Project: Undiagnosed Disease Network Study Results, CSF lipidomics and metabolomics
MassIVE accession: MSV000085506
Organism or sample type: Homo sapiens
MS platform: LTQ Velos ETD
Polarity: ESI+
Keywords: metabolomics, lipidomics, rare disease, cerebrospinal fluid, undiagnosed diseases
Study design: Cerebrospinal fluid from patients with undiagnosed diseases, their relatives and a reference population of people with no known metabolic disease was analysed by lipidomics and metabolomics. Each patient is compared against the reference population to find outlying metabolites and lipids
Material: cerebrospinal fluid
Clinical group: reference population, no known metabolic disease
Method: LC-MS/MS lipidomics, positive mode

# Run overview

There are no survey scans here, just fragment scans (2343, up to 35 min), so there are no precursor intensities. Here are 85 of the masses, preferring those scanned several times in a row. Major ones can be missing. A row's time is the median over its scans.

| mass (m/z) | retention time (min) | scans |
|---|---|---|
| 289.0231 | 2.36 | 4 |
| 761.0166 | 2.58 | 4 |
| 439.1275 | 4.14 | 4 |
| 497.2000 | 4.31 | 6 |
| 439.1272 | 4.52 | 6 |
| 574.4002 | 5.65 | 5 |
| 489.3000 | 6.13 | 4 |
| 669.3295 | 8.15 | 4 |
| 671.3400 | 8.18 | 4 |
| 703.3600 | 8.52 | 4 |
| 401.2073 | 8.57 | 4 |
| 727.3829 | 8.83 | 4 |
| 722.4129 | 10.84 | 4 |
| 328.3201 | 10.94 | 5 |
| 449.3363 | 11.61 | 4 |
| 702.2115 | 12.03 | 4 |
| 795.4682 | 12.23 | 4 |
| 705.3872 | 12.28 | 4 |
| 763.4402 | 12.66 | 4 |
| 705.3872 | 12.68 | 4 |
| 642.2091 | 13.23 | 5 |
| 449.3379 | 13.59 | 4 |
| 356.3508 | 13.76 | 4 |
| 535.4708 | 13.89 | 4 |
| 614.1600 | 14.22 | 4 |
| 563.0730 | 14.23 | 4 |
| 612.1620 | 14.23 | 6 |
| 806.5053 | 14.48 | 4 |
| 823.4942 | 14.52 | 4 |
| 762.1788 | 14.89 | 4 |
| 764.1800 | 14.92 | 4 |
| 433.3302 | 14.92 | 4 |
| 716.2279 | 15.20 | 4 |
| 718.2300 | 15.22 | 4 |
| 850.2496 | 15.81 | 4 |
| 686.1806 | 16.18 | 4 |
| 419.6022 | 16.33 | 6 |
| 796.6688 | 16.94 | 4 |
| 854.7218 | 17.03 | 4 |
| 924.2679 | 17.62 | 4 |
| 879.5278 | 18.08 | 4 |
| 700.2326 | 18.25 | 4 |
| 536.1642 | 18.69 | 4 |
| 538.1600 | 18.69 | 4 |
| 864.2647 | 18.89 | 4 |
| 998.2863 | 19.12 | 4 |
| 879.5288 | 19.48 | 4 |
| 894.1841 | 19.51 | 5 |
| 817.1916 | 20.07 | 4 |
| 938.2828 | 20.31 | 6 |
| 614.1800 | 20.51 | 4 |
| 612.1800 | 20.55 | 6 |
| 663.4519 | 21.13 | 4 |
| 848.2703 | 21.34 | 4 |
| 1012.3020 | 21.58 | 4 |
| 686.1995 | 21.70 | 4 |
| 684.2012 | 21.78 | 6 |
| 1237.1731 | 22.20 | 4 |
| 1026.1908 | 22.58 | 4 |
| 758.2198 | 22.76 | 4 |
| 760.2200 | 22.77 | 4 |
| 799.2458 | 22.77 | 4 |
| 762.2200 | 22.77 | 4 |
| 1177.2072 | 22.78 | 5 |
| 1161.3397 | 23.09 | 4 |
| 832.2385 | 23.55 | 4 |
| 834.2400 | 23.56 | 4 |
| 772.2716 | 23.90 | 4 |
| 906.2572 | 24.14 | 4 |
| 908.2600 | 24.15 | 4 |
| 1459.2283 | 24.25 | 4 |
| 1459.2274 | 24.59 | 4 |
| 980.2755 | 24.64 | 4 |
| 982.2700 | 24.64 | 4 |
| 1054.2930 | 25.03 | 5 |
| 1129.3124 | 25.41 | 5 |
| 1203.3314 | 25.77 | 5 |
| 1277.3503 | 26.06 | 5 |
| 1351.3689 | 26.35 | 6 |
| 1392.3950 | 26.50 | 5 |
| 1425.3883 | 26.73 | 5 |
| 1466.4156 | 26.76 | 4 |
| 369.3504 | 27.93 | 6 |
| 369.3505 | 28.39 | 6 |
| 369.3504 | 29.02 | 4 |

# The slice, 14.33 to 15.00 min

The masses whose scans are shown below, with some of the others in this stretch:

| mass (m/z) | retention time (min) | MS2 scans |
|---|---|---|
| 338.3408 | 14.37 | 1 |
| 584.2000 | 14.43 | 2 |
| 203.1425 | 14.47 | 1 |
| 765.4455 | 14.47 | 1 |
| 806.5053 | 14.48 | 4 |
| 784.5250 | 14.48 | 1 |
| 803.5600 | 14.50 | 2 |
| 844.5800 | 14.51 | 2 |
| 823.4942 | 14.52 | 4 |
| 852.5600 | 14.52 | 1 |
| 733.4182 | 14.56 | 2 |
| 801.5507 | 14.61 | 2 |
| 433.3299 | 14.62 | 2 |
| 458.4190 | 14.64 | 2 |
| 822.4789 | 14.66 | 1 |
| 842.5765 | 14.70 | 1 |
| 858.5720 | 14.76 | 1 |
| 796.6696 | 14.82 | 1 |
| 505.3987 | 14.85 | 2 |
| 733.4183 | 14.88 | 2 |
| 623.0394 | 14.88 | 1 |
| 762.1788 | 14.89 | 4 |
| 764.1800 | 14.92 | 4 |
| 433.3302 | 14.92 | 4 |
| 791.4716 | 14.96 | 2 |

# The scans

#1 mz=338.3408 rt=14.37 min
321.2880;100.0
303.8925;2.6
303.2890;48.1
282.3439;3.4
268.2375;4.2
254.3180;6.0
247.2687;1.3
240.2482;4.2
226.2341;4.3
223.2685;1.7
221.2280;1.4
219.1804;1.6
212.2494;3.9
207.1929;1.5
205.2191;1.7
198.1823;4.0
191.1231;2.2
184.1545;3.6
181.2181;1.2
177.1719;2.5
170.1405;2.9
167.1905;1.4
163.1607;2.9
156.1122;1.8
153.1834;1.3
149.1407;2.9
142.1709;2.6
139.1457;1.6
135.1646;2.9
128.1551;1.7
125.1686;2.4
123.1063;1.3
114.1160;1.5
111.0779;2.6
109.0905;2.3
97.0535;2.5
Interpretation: Tentative composition C22H44NO+. This scan alone may not settle the call. Some main peaks are unassigned, so the spectrum may be mixed.

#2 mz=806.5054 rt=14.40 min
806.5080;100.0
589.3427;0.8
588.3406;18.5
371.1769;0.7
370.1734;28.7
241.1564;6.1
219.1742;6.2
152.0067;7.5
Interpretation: Tentatively CC(C)Cc1cc(Cn2c(=O)n(Cc3cc(CC(C)C)c(O)c(C(C)(C)C)c3)c(=O)n(Cc3cc(CC(C)C)c(O)c(C(C)(C)C)c3)c2=O)cc(C(C)(C)C)c1O or a related isomer (C48H69N3O6, [M+Na]+). Estimated probability 0.51. Likely class: Benzene and substituted derivatives.
Peak formulas, by exact mass: 152.0067: C3H3N3NaO3+; 219.1742: C15H23O+; 241.1564: C15H22NaO+; 370.1734: C18H25N3NaO4+; 588.3406: C33H47N3NaO5+; 806.5080: precursor

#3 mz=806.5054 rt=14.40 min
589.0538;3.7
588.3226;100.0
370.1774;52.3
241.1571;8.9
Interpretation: Tentative composition C48H69N3NaO6+. This scan alone may not settle the call.

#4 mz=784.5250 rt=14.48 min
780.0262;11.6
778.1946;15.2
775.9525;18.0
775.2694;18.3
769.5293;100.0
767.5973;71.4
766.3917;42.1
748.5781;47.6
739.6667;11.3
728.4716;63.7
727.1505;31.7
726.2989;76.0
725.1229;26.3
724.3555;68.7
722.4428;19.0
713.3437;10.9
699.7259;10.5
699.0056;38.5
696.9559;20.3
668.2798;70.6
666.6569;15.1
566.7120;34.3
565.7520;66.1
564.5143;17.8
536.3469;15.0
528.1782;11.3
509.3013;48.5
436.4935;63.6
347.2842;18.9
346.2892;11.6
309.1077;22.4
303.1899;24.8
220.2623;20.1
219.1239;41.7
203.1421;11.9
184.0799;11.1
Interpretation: Elutes with scan 2, and together they fit one molecule, C48H69N3O6, as [M+Na]+ there and [M+H]+ here. That would make the ion C48H70N3O6+.

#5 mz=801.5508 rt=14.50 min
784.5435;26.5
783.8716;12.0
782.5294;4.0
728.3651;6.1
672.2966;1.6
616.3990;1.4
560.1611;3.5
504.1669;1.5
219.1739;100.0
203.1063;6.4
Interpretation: Tentatively Irganox 3114, CC(C)(C)c1cc(Cn2c(=O)n(Cc3cc(C(C)(C)C)c(O)c(C(C)(C)C)c3)c(=O)n(Cc3cc(C(C)(C)C)c(O)c(C(C)(C)C)c3)c2=O)cc(C(C)(C)C)c1O (C48H69N3O6, [M+NH4]+). This scan alone may not settle the call. Estimated probability 0.57.
Peak formulas, by exact mass: 203.1063: C13H15O2+; 219.1739: C15H23O+
Ranked candidates for C48H69N3O6 [M+NH4]+: Irganox 3114, CC(C)(C)c1cc(Cn2c(=O)n(Cc3cc(C(C)(C)C)c(O)c(C(C)(C)C)c3)c(=O)n(Cc3cc(C(C)(C)C)c(O)c(C(C)(C)C)c3)c2=O)cc(C(C)(C)C)c1O, p=57%; other, p=43%

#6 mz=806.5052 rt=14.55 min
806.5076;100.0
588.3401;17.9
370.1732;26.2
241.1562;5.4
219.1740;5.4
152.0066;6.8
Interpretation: Tentatively CC(C)Cc1cc(Cn2c(=O)n(Cc3cc(CC(C)C)c(O)c(C(C)(C)C)c3)c(=O)n(Cc3cc(CC(C)C)c(O)c(C(C)(C)C)c3)c2=O)cc(C(C)(C)C)c1O or a related isomer (C48H69N3O6, [M+Na]+). Estimated probability 0.51. Likely class: Benzene and substituted derivatives.
Peak formulas, by exact mass: 152.0066: C3H3N3NaO3+; 219.1740: C15H23O+; 241.1562: C15H22NaO+; 370.1732: C18H25N3NaO4+; 588.3401: C33H47N3NaO5+; 806.5076: precursor

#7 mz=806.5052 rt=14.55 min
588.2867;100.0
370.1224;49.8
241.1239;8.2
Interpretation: Tentative composition C48H69N3NaO6+. This scan alone may not settle the call.

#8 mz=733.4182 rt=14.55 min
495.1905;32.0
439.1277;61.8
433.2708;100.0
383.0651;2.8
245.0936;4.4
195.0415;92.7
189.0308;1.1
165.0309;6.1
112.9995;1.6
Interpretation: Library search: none. Ranked ion formulas (unconfirmed): C37H67O10P2+, score 0.42; C42H63NaO7P+, score 0.13.

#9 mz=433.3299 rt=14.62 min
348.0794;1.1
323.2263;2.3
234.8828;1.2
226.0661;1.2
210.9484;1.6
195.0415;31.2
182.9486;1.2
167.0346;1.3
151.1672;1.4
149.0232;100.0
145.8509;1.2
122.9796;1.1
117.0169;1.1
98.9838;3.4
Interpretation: Tentative composition C27H45O4+. Estimated probability 0.63. Likely class: Benzene and substituted derivatives.
Peak formulas, by exact mass: 149.0232: C8H5O3+

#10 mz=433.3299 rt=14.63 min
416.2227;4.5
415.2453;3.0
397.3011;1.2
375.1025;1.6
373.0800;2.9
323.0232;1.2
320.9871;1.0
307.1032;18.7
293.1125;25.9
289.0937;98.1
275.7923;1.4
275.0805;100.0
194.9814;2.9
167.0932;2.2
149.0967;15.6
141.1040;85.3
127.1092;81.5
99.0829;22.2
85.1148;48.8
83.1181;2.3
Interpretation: Composition C27H45O4+; not identified further. This scan alone may not settle the call. Some main peaks are unassigned, so the spectrum may be mixed.

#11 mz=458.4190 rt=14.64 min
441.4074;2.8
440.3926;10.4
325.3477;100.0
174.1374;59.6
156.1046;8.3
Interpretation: Composition C27H56NO4+; not identified further.

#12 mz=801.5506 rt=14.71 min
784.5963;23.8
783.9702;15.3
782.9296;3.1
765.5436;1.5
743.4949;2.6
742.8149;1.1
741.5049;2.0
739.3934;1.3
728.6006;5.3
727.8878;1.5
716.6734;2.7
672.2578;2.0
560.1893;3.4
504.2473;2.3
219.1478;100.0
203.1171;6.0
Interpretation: Tentative composition C48H73N4O6+. Another ion of the same compound would help confirm this.

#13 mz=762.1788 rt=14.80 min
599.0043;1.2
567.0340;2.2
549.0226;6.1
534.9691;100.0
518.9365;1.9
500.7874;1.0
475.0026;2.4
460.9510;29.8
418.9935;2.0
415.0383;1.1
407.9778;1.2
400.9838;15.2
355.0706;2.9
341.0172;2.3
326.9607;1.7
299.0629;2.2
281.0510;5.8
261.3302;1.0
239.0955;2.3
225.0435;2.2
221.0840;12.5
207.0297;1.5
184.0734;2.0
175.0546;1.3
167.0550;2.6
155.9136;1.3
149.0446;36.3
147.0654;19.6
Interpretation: Reads as siloxane background ion. This scan alone may not settle the call. Estimated probability 0.93.

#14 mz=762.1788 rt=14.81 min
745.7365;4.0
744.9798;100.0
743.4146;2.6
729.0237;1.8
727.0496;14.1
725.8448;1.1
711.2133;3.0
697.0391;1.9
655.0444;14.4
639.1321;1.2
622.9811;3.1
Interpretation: Reads as siloxane background ion. This scan alone may not settle the call. Estimated probability 0.93.

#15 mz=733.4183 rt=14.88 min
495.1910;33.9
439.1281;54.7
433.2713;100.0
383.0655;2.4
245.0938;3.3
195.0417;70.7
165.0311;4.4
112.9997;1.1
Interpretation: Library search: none. Ranked ion formulas (unconfirmed): C37H67O10P2+, score 0.36; C42H63NaO7P+, score 0.11.

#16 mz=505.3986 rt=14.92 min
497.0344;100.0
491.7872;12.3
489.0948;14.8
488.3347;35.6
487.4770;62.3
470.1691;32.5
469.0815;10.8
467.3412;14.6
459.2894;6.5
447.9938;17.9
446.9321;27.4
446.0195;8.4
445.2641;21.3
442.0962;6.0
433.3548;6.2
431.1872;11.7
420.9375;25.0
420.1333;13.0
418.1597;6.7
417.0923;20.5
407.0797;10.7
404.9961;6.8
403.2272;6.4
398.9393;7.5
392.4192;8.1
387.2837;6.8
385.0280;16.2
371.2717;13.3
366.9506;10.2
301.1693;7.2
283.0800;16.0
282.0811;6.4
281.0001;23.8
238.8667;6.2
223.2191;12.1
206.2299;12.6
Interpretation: Tentative composition C30H53N2O4+. This scan alone may not settle the call.

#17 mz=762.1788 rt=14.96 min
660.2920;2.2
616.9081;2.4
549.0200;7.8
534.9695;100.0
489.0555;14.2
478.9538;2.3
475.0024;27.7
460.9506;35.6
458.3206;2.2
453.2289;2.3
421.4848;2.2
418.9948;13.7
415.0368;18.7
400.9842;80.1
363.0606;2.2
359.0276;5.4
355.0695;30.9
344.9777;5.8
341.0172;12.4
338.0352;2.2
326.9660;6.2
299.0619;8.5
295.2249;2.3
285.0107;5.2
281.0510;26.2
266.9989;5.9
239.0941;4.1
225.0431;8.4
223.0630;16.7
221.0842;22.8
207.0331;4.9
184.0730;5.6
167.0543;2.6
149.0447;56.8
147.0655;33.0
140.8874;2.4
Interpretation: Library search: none. No confident formula. Small ions: 149.0447 C5H9O5+, 147.0655 C6H11O4+.

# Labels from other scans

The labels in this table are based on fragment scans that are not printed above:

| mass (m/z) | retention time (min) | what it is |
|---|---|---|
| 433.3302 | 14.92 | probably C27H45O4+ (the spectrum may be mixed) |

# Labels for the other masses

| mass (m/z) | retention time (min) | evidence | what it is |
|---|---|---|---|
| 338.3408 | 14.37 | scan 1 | tentatively C22H44NO+ (the spectrum may be mixed) |
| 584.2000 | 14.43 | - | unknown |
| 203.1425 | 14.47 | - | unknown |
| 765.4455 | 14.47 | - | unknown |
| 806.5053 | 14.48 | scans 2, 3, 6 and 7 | tentatively CC(C)Cc1cc(Cn2c(=O)n(Cc3cc(CC(C)C)c(O)c(C(C)(C)C)c3)c(=O)n(Cc3cc(CC(C)C)c(O)c(C(C)(C)C)c3)c2=O)cc(C(C)(C)C)c1O or an isomer, C48H69N3O6 [M+Na]+, usually a lab contaminant |
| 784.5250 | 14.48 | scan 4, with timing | probably [M+H]+ of the molecule that gives 806.5053 (C48H69N3O6), usually a lab contaminant |
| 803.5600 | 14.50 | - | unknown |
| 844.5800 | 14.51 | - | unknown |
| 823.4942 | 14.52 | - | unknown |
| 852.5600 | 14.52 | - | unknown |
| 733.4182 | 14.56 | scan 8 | unknown |
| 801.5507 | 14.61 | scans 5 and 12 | tentatively Irganox 3114, C48H69N3O6 [M+NH4]+, usually a lab contaminant |
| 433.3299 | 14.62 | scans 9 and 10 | tentatively C27H45O4+ |
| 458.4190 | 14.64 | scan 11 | probably C27H56NO4+ |
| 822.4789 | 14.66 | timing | probably [M+K]+ of the molecule that gives 801.5507 (tentatively Irganox 3114), usually a lab contaminant |
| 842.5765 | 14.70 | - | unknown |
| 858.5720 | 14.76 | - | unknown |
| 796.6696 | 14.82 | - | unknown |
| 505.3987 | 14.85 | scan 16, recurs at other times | tentatively C30H53N2O4+ (perhaps background, or a peak's tail) |
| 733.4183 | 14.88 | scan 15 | unknown |
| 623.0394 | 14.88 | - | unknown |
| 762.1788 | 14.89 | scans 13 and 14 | probably a siloxane background ion |
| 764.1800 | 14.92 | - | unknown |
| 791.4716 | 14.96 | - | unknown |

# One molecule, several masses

- At 14.48 min, 2 masses probably come from one molecule, tentatively CC(C)Cc1cc(Cn2c(=O)n(Cc3cc(CC(C)C)c(O)c(C(C)(C)C)c3)c(=O)n(Cc3cc(CC(C)C)c(O)c(C(C)(C)C)c3)c2=O)cc(C(C)(C)C)c1O or an isomer (C48H69N3O6), usually a lab contaminant: 806.5053 [M+Na]+ and 784.5250 [M+H]+.
- At 14.61 min, 2 masses probably come from one molecule, tentatively Irganox 3114 (C48H69N3O6), usually a lab contaminant: 801.5507 [M+NH4]+ and 822.4789 [M+K]+.